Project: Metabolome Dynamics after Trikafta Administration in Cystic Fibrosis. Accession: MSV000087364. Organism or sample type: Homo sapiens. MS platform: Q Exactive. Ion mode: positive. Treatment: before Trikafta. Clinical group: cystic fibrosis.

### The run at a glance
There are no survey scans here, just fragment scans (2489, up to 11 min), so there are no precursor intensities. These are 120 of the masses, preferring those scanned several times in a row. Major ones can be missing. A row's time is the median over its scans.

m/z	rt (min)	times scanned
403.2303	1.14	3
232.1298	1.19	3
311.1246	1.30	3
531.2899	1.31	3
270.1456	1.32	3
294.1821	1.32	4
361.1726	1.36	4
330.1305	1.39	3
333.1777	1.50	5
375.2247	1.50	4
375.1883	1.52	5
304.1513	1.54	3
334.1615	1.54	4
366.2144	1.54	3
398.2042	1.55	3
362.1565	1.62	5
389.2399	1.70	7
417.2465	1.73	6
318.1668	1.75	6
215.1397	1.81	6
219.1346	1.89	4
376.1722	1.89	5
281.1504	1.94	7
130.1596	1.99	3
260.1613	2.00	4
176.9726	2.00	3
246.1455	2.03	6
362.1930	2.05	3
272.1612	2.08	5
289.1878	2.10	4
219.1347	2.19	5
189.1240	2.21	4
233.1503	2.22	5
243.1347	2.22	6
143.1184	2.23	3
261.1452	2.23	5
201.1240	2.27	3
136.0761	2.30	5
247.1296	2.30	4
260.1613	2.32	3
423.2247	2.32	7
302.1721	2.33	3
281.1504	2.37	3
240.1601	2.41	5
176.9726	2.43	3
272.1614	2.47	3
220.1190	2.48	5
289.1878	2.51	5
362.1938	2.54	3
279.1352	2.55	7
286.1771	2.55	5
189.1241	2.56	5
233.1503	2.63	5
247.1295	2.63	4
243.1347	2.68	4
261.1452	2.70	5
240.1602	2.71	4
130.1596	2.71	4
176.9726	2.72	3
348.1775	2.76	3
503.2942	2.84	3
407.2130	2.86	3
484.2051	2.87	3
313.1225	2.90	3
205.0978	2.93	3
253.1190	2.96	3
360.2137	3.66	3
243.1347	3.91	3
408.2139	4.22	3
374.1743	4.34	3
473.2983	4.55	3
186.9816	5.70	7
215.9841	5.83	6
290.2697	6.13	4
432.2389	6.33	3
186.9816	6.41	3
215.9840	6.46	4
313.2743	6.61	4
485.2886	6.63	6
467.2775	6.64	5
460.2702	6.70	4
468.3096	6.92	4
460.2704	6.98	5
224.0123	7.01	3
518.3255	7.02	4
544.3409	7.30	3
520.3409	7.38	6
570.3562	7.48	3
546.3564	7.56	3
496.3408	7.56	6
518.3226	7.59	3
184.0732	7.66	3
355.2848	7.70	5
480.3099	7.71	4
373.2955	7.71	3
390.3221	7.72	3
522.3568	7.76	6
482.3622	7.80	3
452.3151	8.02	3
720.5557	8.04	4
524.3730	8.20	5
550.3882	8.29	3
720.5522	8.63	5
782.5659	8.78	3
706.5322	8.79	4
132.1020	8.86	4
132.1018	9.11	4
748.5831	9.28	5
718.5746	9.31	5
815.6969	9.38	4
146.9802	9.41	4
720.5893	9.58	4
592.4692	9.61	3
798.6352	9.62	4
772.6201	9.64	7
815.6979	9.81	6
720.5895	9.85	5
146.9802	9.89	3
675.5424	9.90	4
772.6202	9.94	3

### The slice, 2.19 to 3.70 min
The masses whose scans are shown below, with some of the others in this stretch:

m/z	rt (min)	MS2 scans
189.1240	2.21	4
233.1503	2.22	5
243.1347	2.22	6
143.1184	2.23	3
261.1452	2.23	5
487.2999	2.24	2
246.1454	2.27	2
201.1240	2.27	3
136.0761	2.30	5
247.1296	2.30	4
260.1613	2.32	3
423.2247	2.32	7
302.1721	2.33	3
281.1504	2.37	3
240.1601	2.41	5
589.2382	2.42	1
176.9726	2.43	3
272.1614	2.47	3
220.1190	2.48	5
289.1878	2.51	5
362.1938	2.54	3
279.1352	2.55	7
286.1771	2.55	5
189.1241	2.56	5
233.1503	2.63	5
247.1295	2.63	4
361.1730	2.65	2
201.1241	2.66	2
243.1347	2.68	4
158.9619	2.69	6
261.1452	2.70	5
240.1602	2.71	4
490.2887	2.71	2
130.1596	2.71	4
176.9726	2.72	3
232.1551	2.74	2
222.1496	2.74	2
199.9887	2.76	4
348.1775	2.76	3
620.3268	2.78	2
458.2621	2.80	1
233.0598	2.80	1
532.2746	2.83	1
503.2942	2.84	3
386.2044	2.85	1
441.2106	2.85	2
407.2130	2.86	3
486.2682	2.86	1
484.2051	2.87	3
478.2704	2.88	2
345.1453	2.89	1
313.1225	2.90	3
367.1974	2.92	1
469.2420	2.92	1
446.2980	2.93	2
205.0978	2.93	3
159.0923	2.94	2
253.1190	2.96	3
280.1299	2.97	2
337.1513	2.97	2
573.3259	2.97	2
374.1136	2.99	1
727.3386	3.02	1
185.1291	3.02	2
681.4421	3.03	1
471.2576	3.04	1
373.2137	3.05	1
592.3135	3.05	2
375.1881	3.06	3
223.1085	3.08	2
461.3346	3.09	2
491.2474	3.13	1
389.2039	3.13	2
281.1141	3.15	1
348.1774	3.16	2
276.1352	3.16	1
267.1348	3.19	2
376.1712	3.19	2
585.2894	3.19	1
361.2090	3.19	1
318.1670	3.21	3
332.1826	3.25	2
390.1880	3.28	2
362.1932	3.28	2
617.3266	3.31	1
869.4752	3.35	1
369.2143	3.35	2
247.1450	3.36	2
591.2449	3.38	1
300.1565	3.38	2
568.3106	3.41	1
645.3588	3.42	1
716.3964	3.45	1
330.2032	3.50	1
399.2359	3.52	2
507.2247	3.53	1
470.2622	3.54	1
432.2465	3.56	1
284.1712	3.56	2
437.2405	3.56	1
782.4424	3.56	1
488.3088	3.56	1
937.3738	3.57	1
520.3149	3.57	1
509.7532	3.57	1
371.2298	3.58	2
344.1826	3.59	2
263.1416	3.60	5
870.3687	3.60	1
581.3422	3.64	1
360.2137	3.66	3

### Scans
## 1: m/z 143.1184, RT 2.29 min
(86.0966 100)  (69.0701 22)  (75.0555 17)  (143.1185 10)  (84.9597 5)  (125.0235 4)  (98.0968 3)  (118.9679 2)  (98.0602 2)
Likely formula C7H14N2O ([M+H]+, ion C7H15N2O+). Class: Carboxylic acids and derivatives.
Annotated peaks: m/z 69.0701 C5H9+ loss of C2H6N2O; m/z 75.0555 C2H7N2O+ loss of C5H8; m/z 86.0966 C5H12N+ loss of C2H3NO; m/z 143.1185 precursor

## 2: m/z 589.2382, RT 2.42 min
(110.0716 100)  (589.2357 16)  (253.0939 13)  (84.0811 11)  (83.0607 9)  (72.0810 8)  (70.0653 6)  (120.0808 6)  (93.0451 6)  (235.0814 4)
Fragments with one fitting formula: 120.0808 C8H10N+, 110.0716 C5H8N3+, 93.0451 C5H5N2+, 84.0811 C5H10N+, 83.0607 C4H7N2+, 72.0810 C4H10N+, 70.0653 C4H8N+. Formula: undetermined. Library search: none.

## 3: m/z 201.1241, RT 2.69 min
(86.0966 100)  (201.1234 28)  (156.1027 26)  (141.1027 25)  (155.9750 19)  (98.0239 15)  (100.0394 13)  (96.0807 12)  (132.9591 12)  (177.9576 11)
Best ion formula, uncertain: C9H17N2O3+.
Annotated peaks: m/z 86.0966 C5H12N+ loss of C4H5NO3; m/z 96.0807 C6H10N+ loss of C3H7NO3; m/z 98.0239 C4H4NO2+ loss of C5H13NO; m/z 100.0394 C4H6NO2+ loss of C5H11NO; m/z 141.1027 C7H13N2O+ loss of C2H4O2; m/z 156.1027 C8H14NO2+ loss of CH3NO; m/z 201.1234 precursor

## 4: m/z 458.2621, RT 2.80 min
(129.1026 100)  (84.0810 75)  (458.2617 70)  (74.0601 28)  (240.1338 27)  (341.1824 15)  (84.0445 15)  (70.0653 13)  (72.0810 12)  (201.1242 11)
Composition C20H36N5O7+; not identified further. Class: Polypeptides.
Annotated peaks: m/z 70.0653 C4H8N+; m/z 72.0810 C4H10N+; m/z 74.0601 C3H8NO+; m/z 84.0445 C4H6NO+; m/z 84.0810 C5H10N+; m/z 129.1026 C6H13N2O+; m/z 201.1242 C9H17N2O3+; m/z 240.1338 C11H18N3O3+; m/z 341.1824 C15H25N4O5+ loss of C5H11NO2; m/z 458.2617 precursor

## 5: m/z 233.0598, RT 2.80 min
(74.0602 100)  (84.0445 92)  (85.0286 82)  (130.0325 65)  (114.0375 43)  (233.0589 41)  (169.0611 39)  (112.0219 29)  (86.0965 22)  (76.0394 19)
Best ion formula, uncertain: C8H13N2O4S+. Class: Carboxylic acids and derivatives.
Annotated peaks: m/z 74.0602 C3H8NO+ loss of C5H5NO3S; m/z 76.0394 C2H6NO2+ loss of C6H7NO2S; m/z 84.0445 C4H6NO+ loss of C4H7NO3S; m/z 85.0286 C4H5O2+ loss of C4H8N2O2S; m/z 86.0965 C5H12N+ loss of C3HNO4S; m/z 112.0219 C5H6NS+ loss of C3H7NO4; m/z 114.0375 C5H8NS+ loss of C3H5NO4; m/z 130.0325 C5H8NOS+ loss of C3H5NO3; m/z 169.0611 C7H9N2O3+ loss of CH4OS; m/z 233.0589 precursor

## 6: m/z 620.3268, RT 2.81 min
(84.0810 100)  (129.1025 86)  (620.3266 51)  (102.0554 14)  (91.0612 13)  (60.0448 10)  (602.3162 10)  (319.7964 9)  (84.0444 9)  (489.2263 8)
Likely formula C25H45N7O11 ([M+H]+, ion C25H46N7O11+). Class: Polypeptides.
Annotated peaks: m/z 60.0448 C2H6NO+; m/z 84.0444 C4H6NO+; m/z 84.0810 C5H10N+; m/z 102.0554 C4H8NO2+; m/z 129.1025 C6H13N2O+; m/z 602.3162 C25H44N7O10+ loss of H2O; m/z 620.3266 precursor

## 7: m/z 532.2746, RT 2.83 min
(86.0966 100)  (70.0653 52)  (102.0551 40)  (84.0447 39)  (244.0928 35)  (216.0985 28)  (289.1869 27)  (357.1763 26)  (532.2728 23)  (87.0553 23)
Likely formula C21H37N7O9 ([M+H]+, ion C21H38N7O9+). Class: Polypeptides.
Annotated peaks: m/z 70.0653 C4H8N+; m/z 84.0447 C4H6NO+; m/z 86.0966 C5H12N+; m/z 87.0553 C3H7N2O+; m/z 102.0551 C4H8NO2+; m/z 216.0985 C8H14N3O4+; m/z 244.0928 C9H14N3O5+; m/z 289.1869 C12H25N4O4+; m/z 532.2728 precursor

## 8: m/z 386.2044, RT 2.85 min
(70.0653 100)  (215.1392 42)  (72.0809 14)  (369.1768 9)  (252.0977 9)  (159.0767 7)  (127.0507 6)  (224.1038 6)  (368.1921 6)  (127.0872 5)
Likely formula C16H27N5O6 ([M+H]+, ion C16H28N5O6+). Class: Polypeptides.
Annotated peaks: m/z 70.0653 C4H8N+; m/z 72.0809 C4H10N+; m/z 127.0507 C5H7N2O2+; m/z 127.0872 C6H11N2O+; m/z 159.0767 C6H11N2O3+; m/z 215.1392 C10H19N2O3+ loss of C6H9N3O3; m/z 224.1038 C10H14N3O3+ loss of C6H14N2O3; m/z 252.0977 C11H14N3O4+ loss of C5H14N2O2; m/z 368.1921 C16H26N5O5+ loss of H2O; m/z 369.1768 C16H25N4O6+ loss of NH3
Chance of each structure for C16H27N5O6 [M+H]+: CC(C)C(NC(=O)C1CCCN1C(=O)CNC(=O)C(N)CC(N)=O)C(=O)O (in silico) 0.17; none of these 0.83

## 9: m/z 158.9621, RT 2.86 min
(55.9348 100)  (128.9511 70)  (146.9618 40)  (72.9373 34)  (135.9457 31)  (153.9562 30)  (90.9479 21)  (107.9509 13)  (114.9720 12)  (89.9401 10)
Reads as salt cluster ion.

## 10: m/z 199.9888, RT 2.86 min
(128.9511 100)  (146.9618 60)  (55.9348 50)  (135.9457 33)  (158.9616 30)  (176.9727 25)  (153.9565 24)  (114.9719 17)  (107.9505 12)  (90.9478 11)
Reads as inorganic or metal-containing ion.

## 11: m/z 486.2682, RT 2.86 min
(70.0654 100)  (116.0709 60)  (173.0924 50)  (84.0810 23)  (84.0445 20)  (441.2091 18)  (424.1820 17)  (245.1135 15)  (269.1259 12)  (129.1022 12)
Composition C20H36N7O7+; not identified further. This ion alone may not settle the call.
Annotated peaks: m/z 70.0654 C4H8N+; m/z 84.0445 C4H6NO+; m/z 84.0810 C5H10N+; m/z 116.0709 C5H10NO2+; m/z 129.1022 C6H13N2O+; m/z 173.0924 C7H13N2O3+; m/z 245.1135 C10H17N2O5+; m/z 269.1259 C11H17N4O4+; m/z 441.2091 C18H29N6O7+ loss of C2H7N

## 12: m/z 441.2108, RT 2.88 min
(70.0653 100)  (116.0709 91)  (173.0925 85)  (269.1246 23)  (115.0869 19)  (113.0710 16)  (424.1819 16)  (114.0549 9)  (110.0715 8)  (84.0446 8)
Likely formula C18H28N6O7 ([M+H]+, ion C18H29N6O7+). Class: Polypeptides.
Annotated peaks: m/z 70.0653 C4H8N+; m/z 84.0446 C4H6NO+; m/z 110.0715 C5H8N3+; m/z 113.0710 C5H9N2O+; m/z 114.0549 C5H8NO2+; m/z 115.0869 C5H11N2O+; m/z 116.0709 C5H10NO2+; m/z 173.0925 C7H13N2O3+; m/z 269.1246 C11H17N4O4+ loss of C7H12N2O3; m/z 424.1819 C18H26N5O7+ loss of NH3
Chance of each structure for C18H28N6O7 [M+H]+: NC(=O)NCCCC(NC(=O)C1CCC(=O)N1)C(=O)NCC(=O)N1CCCC1C(=O)O (in silico) 0.22; none of these 0.78

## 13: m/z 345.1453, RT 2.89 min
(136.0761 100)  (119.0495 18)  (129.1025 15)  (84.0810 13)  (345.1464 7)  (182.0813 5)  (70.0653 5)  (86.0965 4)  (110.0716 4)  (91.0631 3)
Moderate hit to Tyr-Tyr, NC(Cc1ccc(O)cc1)C(O)=NC(Cc1ccc(O)cc1)C(=O)O; C18H20N2O5 as [M+H]+. The formula is firmer than the structure. Compound class: Carboxylic acids and derivatives.
Annotated peaks: m/z 119.0495 C8H7O+; m/z 136.0761 C8H10NO+; m/z 182.0813 C9H12NO3+ loss of C9H9NO2; m/z 345.1464 precursor

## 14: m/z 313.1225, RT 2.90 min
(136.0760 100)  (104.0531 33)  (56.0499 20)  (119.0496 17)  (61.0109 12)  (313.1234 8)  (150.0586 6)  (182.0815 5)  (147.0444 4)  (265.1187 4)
Likely Methionyl-tyrosine, CSCCC(N)C(=O)NC(Cc1ccc(O)cc1)C(=O)O or a close isomer (C14H20N2O4S, [M+H]+). Class: Carboxylic acids and derivatives.
Annotated peaks: m/z 56.0499 C3H6N+; m/z 61.0109 C2H5S+; m/z 104.0531 C4H10NS+; m/z 119.0496 C8H7O+ loss of C6H14N2O3S; m/z 136.0760 C8H10NO+ loss of C6H11NO3S; m/z 150.0586 C5H12NO2S+ loss of C9H9NO2; m/z 182.0815 C9H12NO3+ loss of C5H9NOS; m/z 313.1234 precursor

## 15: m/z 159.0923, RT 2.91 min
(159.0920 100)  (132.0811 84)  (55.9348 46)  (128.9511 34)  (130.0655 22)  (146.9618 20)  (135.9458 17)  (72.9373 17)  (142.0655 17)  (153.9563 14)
Composition C10H11N2+; not identified further.

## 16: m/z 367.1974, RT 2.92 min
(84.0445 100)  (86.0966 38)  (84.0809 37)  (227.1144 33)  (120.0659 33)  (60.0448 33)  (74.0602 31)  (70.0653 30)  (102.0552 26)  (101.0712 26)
Fragments with one fitting formula: 120.0659 C4H10NO3+, 102.0552 C4H8NO2+, 101.0712 C4H9N2O+, 86.0966 C5H12N+, 84.0809 C5H10N+, 84.0445 C4H6NO+, 74.0602 C3H8NO+, 70.0653 C4H8N+, 60.0448 C2H6NO+. Formula: undetermined. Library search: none.

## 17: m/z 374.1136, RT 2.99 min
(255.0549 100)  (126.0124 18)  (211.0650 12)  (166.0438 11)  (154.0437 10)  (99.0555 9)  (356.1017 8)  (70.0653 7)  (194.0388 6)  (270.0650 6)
[M+H]+ of C13H19N5O6S; best candidate, uncertain: CC(N)C(NC(=O)C(=NOC(C)(C)C(=O)O)c1csc(N)n1)C(=O)O. Class: Carboxylic acids and derivatives.
Annotated peaks: m/z 70.0653 C4H8N+; m/z 99.0555 C4H7N2O+; m/z 126.0124 C4H4N3S+; m/z 154.0437 C6H8N3S+; m/z 166.0438 C7H8N3S+; m/z 194.0388 C8H8N3OS+ loss of C5H12N2O5; m/z 211.0650 C8H11N4OS+ loss of C5H9NO5; m/z 255.0549 C9H11N4O3S+ loss of C4H9NO3; m/z 270.0650 C9H12N5O3S+ loss of C4H8O3; m/z 356.1017 C13H18N5O5S+ loss of H2O
Chance of each structure for C13H19N5O6S [M+H]+: CC(N)C(NC(=O)C(=NOC(C)(C)C(=O)O)c1csc(N)n1)C(=O)O 0.66; none of these 0.34

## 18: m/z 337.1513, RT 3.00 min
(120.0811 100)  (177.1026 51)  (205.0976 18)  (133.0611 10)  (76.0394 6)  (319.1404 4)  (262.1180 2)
[M+H]+ of C15H20N4O5; a weak lead is NCC(=O)NC(Cc1ccccc1)C(=O)NCC(=O)NCC(=O)O or something close to it. Class: Polypeptides.
Annotated peaks: m/z 76.0394 C2H6NO2+; m/z 120.0811 C8H10N+; m/z 133.0611 C4H9N2O3+; m/z 177.1026 C10H13N2O+ loss of C5H8N2O4; m/z 205.0976 C11H13N2O2+ loss of C4H8N2O3

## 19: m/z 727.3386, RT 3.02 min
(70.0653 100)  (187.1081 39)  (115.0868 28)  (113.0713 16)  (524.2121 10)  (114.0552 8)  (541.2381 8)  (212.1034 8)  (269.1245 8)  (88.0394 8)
Fragments with one fitting formula: 115.0868 C5H11N2O+, 114.0552 C5H8NO2+, 113.0713 C5H9N2O+, 88.0394 C3H6NO2+, 70.0653 C4H8N+. Formula: undetermined. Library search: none.

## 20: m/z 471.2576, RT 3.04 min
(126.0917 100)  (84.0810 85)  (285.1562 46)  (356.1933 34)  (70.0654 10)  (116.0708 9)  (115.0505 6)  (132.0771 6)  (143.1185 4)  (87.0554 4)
Likely formula C20H34N6O7 ([M+H]+, ion C20H35N6O7+). Class: Polypeptides.
Annotated peaks: m/z 70.0654 C4H8N+; m/z 84.0810 C5H10N+; m/z 115.0505 C4H7N2O2+; m/z 116.0708 C5H10NO2+; m/z 126.0917 C7H12NO+; m/z 132.0771 C4H10N3O2+; m/z 285.1562 C12H21N4O4+ loss of C8H14N2O3; m/z 356.1933 C15H26N5O5+ loss of C5H9NO2

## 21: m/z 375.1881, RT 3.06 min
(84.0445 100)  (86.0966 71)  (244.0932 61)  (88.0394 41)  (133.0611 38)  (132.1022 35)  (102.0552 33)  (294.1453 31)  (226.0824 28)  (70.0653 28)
[M+H]+ of C15H26N4O7; a weak lead is Asn-Glu-Ile, CCC(C)C(NC(=O)C(CCC(=O)O)NC(=O)C(N)CC(N)=O)C(=O)O or something close to it. Class: Polypeptides.
Annotated peaks: m/z 70.0653 C4H8N+; m/z 84.0445 C4H6NO+; m/z 86.0966 C5H12N+; m/z 88.0394 C3H6NO2+; m/z 102.0552 C4H8NO2+; m/z 132.1022 C6H14NO2+; m/z 133.0611 C4H9N2O3+; m/z 226.0824 C9H12N3O4+ loss of C6H15NO3; m/z 244.0932 C9H14N3O5+ loss of C6H13NO2; m/z 294.1453 C14H20N3O4+
Chance of each structure for C15H26N4O7 [M+H]+: Asn-Glu-Ile, CCC(C)C(NC(=O)C(CCC(=O)O)NC(=O)C(N)CC(N)=O)C(=O)O 0.34; Asn-Glu-Leu, CC(C)CC(NC(=O)C(CCC(=O)O)NC(=O)C(N)CC(N)=O)C(=O)O 0.03; none of these 0.63

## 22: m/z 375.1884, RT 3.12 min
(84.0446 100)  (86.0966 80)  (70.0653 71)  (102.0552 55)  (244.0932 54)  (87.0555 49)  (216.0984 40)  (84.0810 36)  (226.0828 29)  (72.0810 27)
[M+H]+ of C15H26N4O7; a weak lead is Asn-Glu-Ile, CCC(C)C(NC(=O)C(CCC(=O)O)NC(=O)C(N)CC(N)=O)C(=O)O or something close to it. Class: Polypeptides.
Annotated peaks: m/z 70.0653 C4H8N+; m/z 72.0810 C4H10N+; m/z 84.0446 C4H6NO+; m/z 84.0810 C5H10N+; m/z 86.0966 C5H12N+; m/z 87.0555 C3H7N2O+; m/z 102.0552 C4H8NO2+; m/z 216.0984 C8H14N3O4+ loss of C7H13NO3; m/z 226.0828 C9H12N3O4+ loss of C6H15NO3; m/z 244.0932 C9H14N3O5+ loss of C6H13NO2
Chance of each structure for C15H26N4O7 [M+H]+: Asn-Glu-Ile, CCC(C)C(NC(=O)C(CCC(=O)O)NC(=O)C(N)CC(N)=O)C(=O)O 0.34; Asn-Glu-Leu, CC(C)CC(NC(=O)C(CCC(=O)O)NC(=O)C(N)CC(N)=O)C(=O)O 0.03; none of these 0.63

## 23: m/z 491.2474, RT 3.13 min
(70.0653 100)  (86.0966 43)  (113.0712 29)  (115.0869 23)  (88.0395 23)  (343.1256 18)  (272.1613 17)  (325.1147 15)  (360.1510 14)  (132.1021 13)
Best ion formula, uncertain: C19H35N6O9+. A better scan would help confirm this.
Annotated peaks: m/z 70.0653 C4H8N+; m/z 86.0966 C5H12N+; m/z 88.0395 C3H6NO2+; m/z 113.0712 C5H9N2O+; m/z 115.0869 C5H11N2O+; m/z 132.1021 C6H14NO2+; m/z 272.1613 C12H22N3O4+; m/z 343.1256 C13H19N4O7+ loss of C6H16N2O2; m/z 360.1510 C13H22N5O7+ loss of C6H13NO2

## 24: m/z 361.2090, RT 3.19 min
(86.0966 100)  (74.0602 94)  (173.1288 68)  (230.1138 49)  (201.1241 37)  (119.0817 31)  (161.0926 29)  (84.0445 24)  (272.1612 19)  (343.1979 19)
Likely formula C15H28N4O6 ([M+H]+, ion C15H29N4O6+).
Annotated peaks: m/z 74.0602 C3H8NO+; m/z 84.0445 C4H6NO+; m/z 86.0966 C5H12N+; m/z 119.0817 C4H11N2O2+; m/z 161.0926 C6H13N2O3+; m/z 173.1288 C8H17N2O2+ loss of C7H12N2O4; m/z 201.1241 C9H17N2O3+ loss of C6H12N2O3; m/z 230.1138 C9H16N3O4+ loss of C6H13NO2; m/z 272.1612 C12H22N3O4+ loss of C3H7NO2; m/z 343.1979 C15H27N4O5+ loss of H2O
Chance of each structure for C15H28N4O6 [M+H]+: Thr-Gln-Leu, CC(C)CC(NC(=O)C(CCC(N)=O)NC(=O)C(N)C(C)O)C(=O)O 0.17; Thr-Gln-Ile, CCC(C)C(NC(=O)C(CCC(N)=O)NC(=O)C(N)C(C)O)C(=O)O 0.09; none of these 0.74

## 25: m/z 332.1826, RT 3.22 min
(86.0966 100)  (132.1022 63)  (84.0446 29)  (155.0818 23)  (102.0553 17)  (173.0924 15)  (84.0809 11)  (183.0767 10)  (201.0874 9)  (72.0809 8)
Likely formula C14H25N3O6 ([M+H]+, ion C14H26N3O6+).
Annotated peaks: m/z 72.0809 C4H10N+; m/z 84.0446 C4H6NO+; m/z 84.0809 C5H10N+; m/z 86.0966 C5H12N+; m/z 102.0553 C4H8NO2+; m/z 132.1022 C6H14NO2+; m/z 155.0818 C7H11N2O2+ loss of C7H15NO4; m/z 173.0924 C7H13N2O3+ loss of C7H13NO3; m/z 183.0767 C8H11N2O3+ loss of C6H15NO3; m/z 201.0874 C8H13N2O4+ loss of C6H13NO2
Chance of each structure for C14H25N3O6 [M+H]+: Glu-Ala-Ile, CCC(C)C(NC(=O)C(C)NC(=O)C(N)CCC(=O)O)C(=O)O 0.06; Ala-Glu-Ile, CCC(C)C(NC(=O)C(CCC(=O)O)NC(=O)C(C)N)C(=O)O 0.05; none of these 0.89

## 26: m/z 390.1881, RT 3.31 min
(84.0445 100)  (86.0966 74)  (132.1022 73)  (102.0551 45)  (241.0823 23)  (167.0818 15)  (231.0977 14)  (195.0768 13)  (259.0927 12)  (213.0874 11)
[M+H]+ of C16H27N3O8; a weak lead is Glu-Glu-Leu, CC(C)CC(NC(=O)C(CCC(=O)O)NC(=O)C(N)CCC(=O)O)C(=O)O or something close to it. Class: Polypeptides.
Annotated peaks: m/z 84.0445 C4H6NO+; m/z 86.0966 C5H12N+; m/z 102.0551 C4H8NO2+; m/z 132.1022 C6H14NO2+; m/z 167.0818 C8H11N2O2+; m/z 195.0768 C9H11N2O3+ loss of C7H17NO5; m/z 213.0874 C9H13N2O4+ loss of C7H15NO4; m/z 231.0977 C9H15N2O5+ loss of C7H13NO3; m/z 241.0823 C10H13N2O5+ loss of C6H15NO3; m/z 259.0927 C10H15N2O6+ loss of C6H13NO2
Chance of each structure for C16H27N3O8 [M+H]+: Glu-Glu-Leu, CC(C)CC(NC(=O)C(CCC(=O)O)NC(=O)C(N)CCC(=O)O)C(=O)O 0.34; Glu-Glu-Ile, CCC(C)C(NC(=O)C(CCC(=O)O)NC(=O)C(N)CCC(=O)O)C(=O)O 0.10; none of these 0.56

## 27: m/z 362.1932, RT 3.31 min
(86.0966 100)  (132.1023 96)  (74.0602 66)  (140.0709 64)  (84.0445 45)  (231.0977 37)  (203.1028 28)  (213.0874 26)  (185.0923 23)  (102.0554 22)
Likely formula C15H27N3O7 ([M+H]+, ion C15H28N3O7+). Class: Polypeptides.
Annotated peaks: m/z 74.0602 C3H8NO+; m/z 84.0445 C4H6NO+; m/z 86.0966 C5H12N+; m/z 102.0554 C4H8NO2+; m/z 132.1023 C6H14NO2+; m/z 140.0709 C7H10NO2+; m/z 185.0923 C8H13N2O3+ loss of C7H15NO4; m/z 203.1028 C8H15N2O4+ loss of C7H13NO3; m/z 213.0874 C9H13N2O4+ loss of C6H15NO3; m/z 231.0977 C9H15N2O5+ loss of C6H13NO2
Chance of each structure for C15H27N3O7 [M+H]+: Thr-Glu-Leu, CC(C)CC(NC(=O)C(CCC(=O)O)NC(=O)C(N)C(C)O)C(=O)O 0.25; Thr-Glu-Ile, CCC(C)C(NC(=O)C(CCC(=O)O)NC(=O)C(N)C(C)O)C(=O)O 0.09; none of these 0.66

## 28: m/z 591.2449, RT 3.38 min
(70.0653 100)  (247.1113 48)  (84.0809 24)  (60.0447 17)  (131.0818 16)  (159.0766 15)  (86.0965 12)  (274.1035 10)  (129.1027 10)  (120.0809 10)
Fragments with one fitting formula: 159.0766 C6H11N2O3+, 131.0818 C5H11N2O2+, 129.1027 C6H13N2O+, 120.0809 C8H10N+, 86.0965 C5H12N+, 84.0809 C5H10N+, 70.0653 C4H8N+, 60.0447 C2H6NO+. Formula: undetermined. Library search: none.

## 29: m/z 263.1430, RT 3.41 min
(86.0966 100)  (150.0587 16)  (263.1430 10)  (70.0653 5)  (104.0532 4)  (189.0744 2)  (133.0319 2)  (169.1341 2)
Likely formula C11H22N2O3S ([M+H]+, ion C11H23N2O3S+). Class: Carboxylic acids and derivatives.
Annotated peaks: m/z 70.0653 C4H8N+ loss of C7H15NO3S; m/z 86.0966 C5H12N+ loss of C6H11NO3S; m/z 104.0532 C4H10NS+ loss of C7H13NO3; m/z 150.0587 C5H12NO2S+ loss of C6H11NO; m/z 263.1430 precursor
Chance of each structure for C11H22N2O3S [M+H]+: Leu-met, CSCCC(NC(=O)C(N)CC(C)C)C(=O)O 0.17; H-Ile-Met-OH, CCC(C)C(N)C(=O)NC(CCSC)C(=O)O 0.07; none of these 0.76

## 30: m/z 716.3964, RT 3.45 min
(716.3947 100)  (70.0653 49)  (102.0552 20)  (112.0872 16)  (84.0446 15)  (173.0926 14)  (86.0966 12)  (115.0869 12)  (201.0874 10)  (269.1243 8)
Likely formula C30H53N9O11 ([M+H]+, ion C30H54N9O11+).
Annotated peaks: m/z 70.0653 C4H8N+; m/z 84.0446 C4H6NO+; m/z 86.0966 C5H12N+; m/z 102.0552 C4H8NO2+; m/z 112.0872 C5H10N3+; m/z 115.0869 C5H11N2O+; m/z 173.0926 C7H13N2O3+; m/z 201.0874 C8H13N2O4+; m/z 716.3947 precursor

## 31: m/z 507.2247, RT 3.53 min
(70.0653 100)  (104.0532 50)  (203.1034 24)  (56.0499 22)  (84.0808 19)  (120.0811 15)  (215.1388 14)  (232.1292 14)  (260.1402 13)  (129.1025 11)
Fragments with one fitting formula: 129.1025 C6H13N2O+, 120.0811 C8H10N+, 84.0808 C5H10N+, 70.0653 C4H8N+, 56.0499 C3H6N+. Candidate ion formulas, none certain: C19H35N6O8S+ 0.09. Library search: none.

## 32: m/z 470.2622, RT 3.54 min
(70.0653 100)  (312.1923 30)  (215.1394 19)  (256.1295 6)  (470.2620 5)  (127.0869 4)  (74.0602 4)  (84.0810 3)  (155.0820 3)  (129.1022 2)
Likely formula C21H35N5O7 ([M+H]+, ion C21H36N5O7+). Class: Polypeptides.
Annotated peaks: m/z 70.0653 C4H8N+; m/z 127.0869 C6H11N2O+; m/z 215.1394 C10H19N2O3+; m/z 256.1295 C11H18N3O4+; m/z 312.1923 C15H26N3O4+ loss of C6H10N2O3; m/z 470.2620 precursor
Chance of each structure for C21H35N5O7 [M+H]+: CC(C)C(NC(=O)C1CCCN1C(=O)C1CCCN1C(=O)CNC(=O)C(N)C(C)O)C(=O)O (in silico) 0.15; none of these 0.85

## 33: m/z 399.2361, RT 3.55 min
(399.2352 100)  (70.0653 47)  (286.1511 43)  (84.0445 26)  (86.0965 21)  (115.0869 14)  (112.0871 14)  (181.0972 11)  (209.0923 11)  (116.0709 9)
Probably not a sample metabolite as such: magnesium adduct ion, MgC18H35N2O6+.

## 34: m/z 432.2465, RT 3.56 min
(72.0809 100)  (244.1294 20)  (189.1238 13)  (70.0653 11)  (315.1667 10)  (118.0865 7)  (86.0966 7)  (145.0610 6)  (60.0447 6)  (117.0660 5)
Likely formula C18H33N5O7 ([M+H]+, ion C18H34N5O7+).
Annotated peaks: m/z 60.0447 C2H6NO+; m/z 70.0653 C4H8N+; m/z 72.0809 C4H10N+; m/z 86.0966 C5H12N+; m/z 117.0660 C4H9N2O2+; m/z 118.0865 C5H12NO2+; m/z 145.0610 C5H9N2O3+; m/z 189.1238 C8H17N2O3+; m/z 244.1294 C10H18N3O4+ loss of C8H16N2O3; m/z 315.1667 C13H23N4O5+ loss of C5H11NO2

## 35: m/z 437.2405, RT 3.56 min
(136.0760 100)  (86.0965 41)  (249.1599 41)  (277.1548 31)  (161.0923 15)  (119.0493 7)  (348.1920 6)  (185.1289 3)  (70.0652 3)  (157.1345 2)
Likely formula C21H32N4O6 ([M+H]+, ion C21H33N4O6+). Class: Polypeptides.
Annotated peaks: m/z 86.0965 C5H12N+; m/z 119.0493 C8H7O+; m/z 136.0760 C8H10NO+; m/z 161.0923 C6H13N2O3+; m/z 249.1599 C14H21N2O2+ loss of C7H12N2O4; m/z 277.1548 C15H21N2O3+ loss of C6H12N2O3; m/z 348.1920 C18H26N3O4+ loss of C3H7NO2
Chance of each structure for C21H32N4O6 [M+H]+: CC(C)CC(NC(=O)C(N)Cc1ccc(O)cc1)C(=O)NC(C)C(=O)NC(C)C(=O)O (in silico) 0.11; CCC(C)C(NC(=O)C(N)Cc1ccc(O)cc1)C(=O)NC(C)C(=O)NC(C)C(=O)O (in silico) 0.06; none of these 0.83

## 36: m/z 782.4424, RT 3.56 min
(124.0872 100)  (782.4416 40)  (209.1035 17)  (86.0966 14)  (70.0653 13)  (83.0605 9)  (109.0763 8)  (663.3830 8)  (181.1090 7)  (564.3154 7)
Best ion formula, uncertain: C35H60N9O11+.
Annotated peaks: m/z 70.0653 C4H8N+; m/z 83.0605 C4H7N2+; m/z 86.0966 C5H12N+; m/z 109.0763 C6H9N2+; m/z 124.0872 C6H10N3+; m/z 181.1090 C8H13N4O+; m/z 209.1035 C9H13N4O2+; m/z 663.3830 C31H51N8O8+ loss of C4H9NO3; m/z 782.4416 precursor

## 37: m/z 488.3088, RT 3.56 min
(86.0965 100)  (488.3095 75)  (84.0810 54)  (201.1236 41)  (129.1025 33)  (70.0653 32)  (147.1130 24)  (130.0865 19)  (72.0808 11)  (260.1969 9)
Composition C22H42N5O7+; not identified further. Class: Polypeptides.
Annotated peaks: m/z 70.0653 C4H8N+; m/z 72.0808 C4H10N+; m/z 84.0810 C5H10N+; m/z 86.0965 C5H12N+; m/z 129.1025 C6H13N2O+; m/z 130.0865 C6H12NO2+; m/z 147.1130 C6H15N2O2+; m/z 201.1236 C9H17N2O3+; m/z 260.1969 C12H26N3O3+; m/z 488.3095 precursor

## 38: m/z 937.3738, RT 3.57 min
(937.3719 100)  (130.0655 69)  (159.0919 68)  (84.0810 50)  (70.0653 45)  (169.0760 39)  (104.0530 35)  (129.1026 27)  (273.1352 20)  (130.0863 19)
Fragments with one fitting formula: 159.0919 C10H11N2+, 130.0863 C6H12NO2+, 130.0655 C9H8N+, 129.1026 C6H13N2O+, 84.0810 C5H10N+, 70.0653 C4H8N+. Formula: undetermined. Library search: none.

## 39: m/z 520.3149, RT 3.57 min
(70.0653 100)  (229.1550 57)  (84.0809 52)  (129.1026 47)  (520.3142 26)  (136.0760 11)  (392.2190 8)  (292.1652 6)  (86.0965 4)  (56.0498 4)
Likely formula C26H41N5O6 ([M+H]+, ion C26H42N5O6+).
Annotated peaks: m/z 56.0498 C3H6N+; m/z 70.0653 C4H8N+; m/z 84.0809 C5H10N+; m/z 86.0965 C5H12N+; m/z 129.1026 C6H13N2O+; m/z 136.0760 C8H10NO+; m/z 229.1550 C11H21N2O3+; m/z 292.1652 C15H22N3O3+; m/z 392.2190 C20H30N3O5+ loss of C6H12N2O; m/z 520.3142 precursor
Chance of each structure for C26H41N5O6 [M+H]+: CCC(C)C(NC(=O)C1CCCN1C(=O)C(Cc1ccc(O)cc1)NC(=O)C(N)CCCCN)C(=O)O (in silico) 0.11; CC(C)CC(NC(=O)C1CCCN1C(=O)C(Cc1ccc(O)cc1)NC(=O)C(N)CCCCN)C(=O)O (in silico) 0.09; none of these 0.80

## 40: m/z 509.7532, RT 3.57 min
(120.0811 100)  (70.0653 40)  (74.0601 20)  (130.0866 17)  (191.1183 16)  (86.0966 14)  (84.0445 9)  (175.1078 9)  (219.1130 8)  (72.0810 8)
Fragments with one fitting formula: 130.0866 C6H12NO2+, 120.0811 C8H10N+, 86.0966 C5H12N+, 84.0445 C4H6NO+, 74.0601 C3H8NO+, 72.0810 C4H10N+, 70.0653 C4H8N+. Formula: undetermined. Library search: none.

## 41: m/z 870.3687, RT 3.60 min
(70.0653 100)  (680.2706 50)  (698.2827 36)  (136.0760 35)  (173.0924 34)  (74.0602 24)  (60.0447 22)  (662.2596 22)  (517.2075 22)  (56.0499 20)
Best ion formula, uncertain: C44H52N7O12+.
Annotated peaks: m/z 56.0499 C3H6N+; m/z 60.0447 C2H6NO+; m/z 70.0653 C4H8N+; m/z 74.0602 C3H8NO+; m/z 136.0760 C8H10NO+; m/z 173.0924 C7H13N2O3+

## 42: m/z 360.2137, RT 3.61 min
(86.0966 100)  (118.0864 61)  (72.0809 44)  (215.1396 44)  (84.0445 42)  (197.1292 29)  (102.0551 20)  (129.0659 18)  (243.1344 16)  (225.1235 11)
[M+H]+ of C16H29N3O6; a weak lead is Glu-Ile-Val, CCC(C)C(NC(=O)C(N)CCC(=O)O)C(=O)NC(C(=O)O)C(C)C or something close to it. Class: Polypeptides.
Annotated peaks: m/z 72.0809 C4H10N+; m/z 84.0445 C4H6NO+; m/z 86.0966 C5H12N+; m/z 102.0551 C4H8NO2+; m/z 118.0864 C5H12NO2+; m/z 129.0659 C5H9N2O2+; m/z 197.1292 C10H17N2O2+ loss of C6H13NO4; m/z 215.1396 C10H19N2O3+ loss of C6H11NO3; m/z 225.1235 C11H17N2O3+ loss of C5H13NO3; m/z 243.1344 C11H19N2O4+ loss of C5H11NO2
Chance of each structure for C16H29N3O6 [M+H]+: Glu-Ile-Val, CCC(C)C(NC(=O)C(N)CCC(=O)O)C(=O)NC(C(=O)O)C(C)C 0.34; Glu-Leu-Val, CC(C)CC(NC(=O)C(N)CCC(=O)O)C(=O)NC(C(=O)O)C(C)C 0.09; none of these 0.57

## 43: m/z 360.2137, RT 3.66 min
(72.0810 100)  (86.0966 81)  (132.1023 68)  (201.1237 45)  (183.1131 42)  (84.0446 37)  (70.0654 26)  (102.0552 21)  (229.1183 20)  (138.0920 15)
[M+H]+ of C16H29N3O6; a weak lead is Glu-Val-Leu, CC(C)CC(NC(=O)C(NC(=O)C(N)CCC(=O)O)C(C)C)C(=O)O or something close to it. Class: Polypeptides.
Annotated peaks: m/z 70.0654 C4H8N+; m/z 72.0810 C4H10N+; m/z 84.0446 C4H6NO+; m/z 86.0966 C5H12N+; m/z 102.0552 C4H8NO2+; m/z 132.1023 C6H14NO2+; m/z 138.0920 C8H12NO+; m/z 183.1131 C9H15N2O2+ loss of C7H15NO4; m/z 201.1237 C9H17N2O3+ loss of C7H13NO3; m/z 229.1183 C10H17N2O4+ loss of C6H13NO2

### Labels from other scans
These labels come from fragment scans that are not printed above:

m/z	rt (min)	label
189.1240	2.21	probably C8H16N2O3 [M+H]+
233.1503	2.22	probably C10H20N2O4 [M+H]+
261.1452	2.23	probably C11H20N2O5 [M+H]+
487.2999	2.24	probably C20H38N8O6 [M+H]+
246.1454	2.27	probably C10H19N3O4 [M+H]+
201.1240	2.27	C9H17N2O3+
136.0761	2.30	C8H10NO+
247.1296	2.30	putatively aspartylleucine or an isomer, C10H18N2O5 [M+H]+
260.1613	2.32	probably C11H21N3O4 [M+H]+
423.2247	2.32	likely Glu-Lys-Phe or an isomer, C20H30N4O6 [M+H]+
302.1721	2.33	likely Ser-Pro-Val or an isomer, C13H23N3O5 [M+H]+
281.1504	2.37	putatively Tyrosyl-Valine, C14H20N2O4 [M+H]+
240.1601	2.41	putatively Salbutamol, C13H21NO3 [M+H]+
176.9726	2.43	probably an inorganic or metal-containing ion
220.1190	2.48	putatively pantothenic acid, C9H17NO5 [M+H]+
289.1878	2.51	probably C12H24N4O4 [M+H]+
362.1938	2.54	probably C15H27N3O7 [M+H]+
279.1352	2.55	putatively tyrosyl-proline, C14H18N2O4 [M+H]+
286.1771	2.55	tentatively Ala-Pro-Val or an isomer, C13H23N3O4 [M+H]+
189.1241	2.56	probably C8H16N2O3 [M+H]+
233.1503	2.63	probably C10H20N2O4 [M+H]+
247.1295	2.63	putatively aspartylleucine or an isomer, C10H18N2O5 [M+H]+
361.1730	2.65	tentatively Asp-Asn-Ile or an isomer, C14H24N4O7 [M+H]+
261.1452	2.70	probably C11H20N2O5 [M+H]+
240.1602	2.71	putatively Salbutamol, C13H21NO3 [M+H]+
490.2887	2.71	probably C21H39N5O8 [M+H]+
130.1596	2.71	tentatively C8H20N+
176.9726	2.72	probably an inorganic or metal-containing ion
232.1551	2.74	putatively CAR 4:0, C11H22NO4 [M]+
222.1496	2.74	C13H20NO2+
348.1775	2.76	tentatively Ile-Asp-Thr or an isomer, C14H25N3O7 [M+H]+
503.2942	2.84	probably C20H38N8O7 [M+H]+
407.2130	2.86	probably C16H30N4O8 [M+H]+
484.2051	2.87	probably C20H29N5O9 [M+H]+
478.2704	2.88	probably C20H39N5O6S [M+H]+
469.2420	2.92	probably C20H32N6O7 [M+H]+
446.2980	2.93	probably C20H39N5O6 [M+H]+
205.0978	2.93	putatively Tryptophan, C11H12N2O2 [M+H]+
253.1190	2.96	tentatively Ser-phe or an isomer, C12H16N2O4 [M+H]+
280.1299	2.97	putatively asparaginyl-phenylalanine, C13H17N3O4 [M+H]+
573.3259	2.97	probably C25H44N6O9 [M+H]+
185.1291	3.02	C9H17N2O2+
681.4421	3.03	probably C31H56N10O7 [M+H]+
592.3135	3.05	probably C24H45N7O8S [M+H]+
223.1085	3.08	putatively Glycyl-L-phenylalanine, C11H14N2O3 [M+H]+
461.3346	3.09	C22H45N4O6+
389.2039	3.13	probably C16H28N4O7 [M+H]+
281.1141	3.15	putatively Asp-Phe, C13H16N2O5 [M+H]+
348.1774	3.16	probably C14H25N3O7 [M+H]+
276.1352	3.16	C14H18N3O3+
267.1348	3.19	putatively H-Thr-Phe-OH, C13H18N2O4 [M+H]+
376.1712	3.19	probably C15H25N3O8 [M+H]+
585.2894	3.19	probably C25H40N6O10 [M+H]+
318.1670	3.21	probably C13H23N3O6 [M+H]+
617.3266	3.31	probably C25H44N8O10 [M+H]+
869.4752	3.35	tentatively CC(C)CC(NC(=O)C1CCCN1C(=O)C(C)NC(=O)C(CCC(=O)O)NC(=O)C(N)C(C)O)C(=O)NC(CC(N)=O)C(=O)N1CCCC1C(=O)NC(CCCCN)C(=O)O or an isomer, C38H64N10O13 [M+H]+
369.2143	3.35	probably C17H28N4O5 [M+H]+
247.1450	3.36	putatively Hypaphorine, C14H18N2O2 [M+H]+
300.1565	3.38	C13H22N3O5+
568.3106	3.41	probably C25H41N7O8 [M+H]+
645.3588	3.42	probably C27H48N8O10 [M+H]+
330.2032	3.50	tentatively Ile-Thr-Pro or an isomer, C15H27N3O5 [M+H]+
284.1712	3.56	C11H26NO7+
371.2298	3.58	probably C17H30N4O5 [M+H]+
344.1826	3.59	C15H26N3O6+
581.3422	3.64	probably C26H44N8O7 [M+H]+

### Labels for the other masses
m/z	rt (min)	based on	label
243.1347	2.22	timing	probably [M+H-H2O]+ of the molecule that gives 261.1452 (C11H20N2O5)
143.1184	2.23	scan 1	probably C7H14N2O [M+H]+
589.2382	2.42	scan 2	not assigned
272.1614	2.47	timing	probably [M+H-NH3]+ of the molecule that gives 289.1878 (C12H24N4O4)
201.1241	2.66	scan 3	tentatively C9H17N2O3+
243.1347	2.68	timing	probably [M+H-H2O]+ of the molecule that gives 261.1452 (C11H20N2O5)
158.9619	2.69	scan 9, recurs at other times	probably a salt cluster ion (perhaps background, or a peak's tail)
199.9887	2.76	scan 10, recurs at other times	probably an inorganic or metal-containing ion (perhaps background, or a peak's tail)
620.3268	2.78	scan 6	probably C25H45N7O11 [M+H]+
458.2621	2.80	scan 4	C20H36N5O7+
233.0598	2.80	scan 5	tentatively C8H13N2O4S+
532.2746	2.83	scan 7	probably C21H37N7O9 [M+H]+
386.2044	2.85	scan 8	probably C16H27N5O6 [M+H]+
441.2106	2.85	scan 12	probably C18H28N6O7 [M+H]+
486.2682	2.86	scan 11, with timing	probably [M+NH4]+ of the molecule that gives 469.2420 (C20H32N6O7)
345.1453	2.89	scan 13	tentatively Tyr-Tyr or an isomer, C18H20N2O5 [M+H]+
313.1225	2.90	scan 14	likely Methionyl-tyrosine or an isomer, C14H20N2O4S [M+H]+
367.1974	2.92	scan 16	not assigned
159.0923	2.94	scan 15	probably C10H11N2+
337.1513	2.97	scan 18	tentatively NCC(=O)NC(Cc1ccccc1)C(=O)NCC(=O)NCC(=O)O or an isomer, C15H20N4O5 [M+H]+
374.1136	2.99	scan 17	tentatively CC(N)C(NC(=O)C(=NOC(C)(C)C(=O)O)c1csc(N)n1)C(=O)O, C13H19N5O6S [M+H]+
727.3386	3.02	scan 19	not assigned
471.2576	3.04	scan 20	probably C20H34N6O7 [M+H]+
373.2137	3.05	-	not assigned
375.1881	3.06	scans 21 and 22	tentatively Asn-Glu-Ile or an isomer, C15H26N4O7 [M+H]+
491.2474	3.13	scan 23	tentatively C19H35N6O9+
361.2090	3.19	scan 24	probably C15H28N4O6 [M+H]+
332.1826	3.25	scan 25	probably C14H25N3O6 [M+H]+
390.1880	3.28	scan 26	tentatively Glu-Glu-Leu or an isomer, C16H27N3O8 [M+H]+
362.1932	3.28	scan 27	probably C15H27N3O7 [M+H]+
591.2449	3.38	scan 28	not assigned
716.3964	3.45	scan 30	probably C30H53N9O11 [M+H]+
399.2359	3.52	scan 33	probably a magnesium adduct ion
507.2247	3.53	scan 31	not assigned
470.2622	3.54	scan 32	probably C21H35N5O7 [M+H]+
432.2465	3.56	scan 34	probably C18H33N5O7 [M+H]+
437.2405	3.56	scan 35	probably C21H32N4O6 [M+H]+
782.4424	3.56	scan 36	tentatively C35H60N9O11+
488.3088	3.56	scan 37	C22H42N5O7+
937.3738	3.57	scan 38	not assigned
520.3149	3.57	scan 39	probably C26H41N5O6 [M+H]+
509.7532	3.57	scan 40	not assigned
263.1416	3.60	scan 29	probably C11H22N2O3S [M+H]+
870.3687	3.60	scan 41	tentatively C44H52N7O12+
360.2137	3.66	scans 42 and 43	tentatively Glu-Ile-Val or an isomer, C16H29N3O6 [M+H]+

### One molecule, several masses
- At 2.23 min, 2 masses probably come from one molecule, C11H20N2O5: 261.1452 [M+H]+ and 243.1347 [M+H-H2O]+.
- At 2.51 min, 2 masses probably come from one molecule, C12H24N4O4: 289.1878 [M+H]+ and 272.1614 [M+H-NH3]+.
- At 2.70 min, 2 masses probably come from one molecule, C11H20N2O5: 261.1452 [M+H]+ and 243.1347 [M+H-H2O]+.
- At 2.92 min, 2 masses probably come from one molecule, C20H32N6O7: 469.2420 [M+H]+ and 486.2682 [M+NH4]+.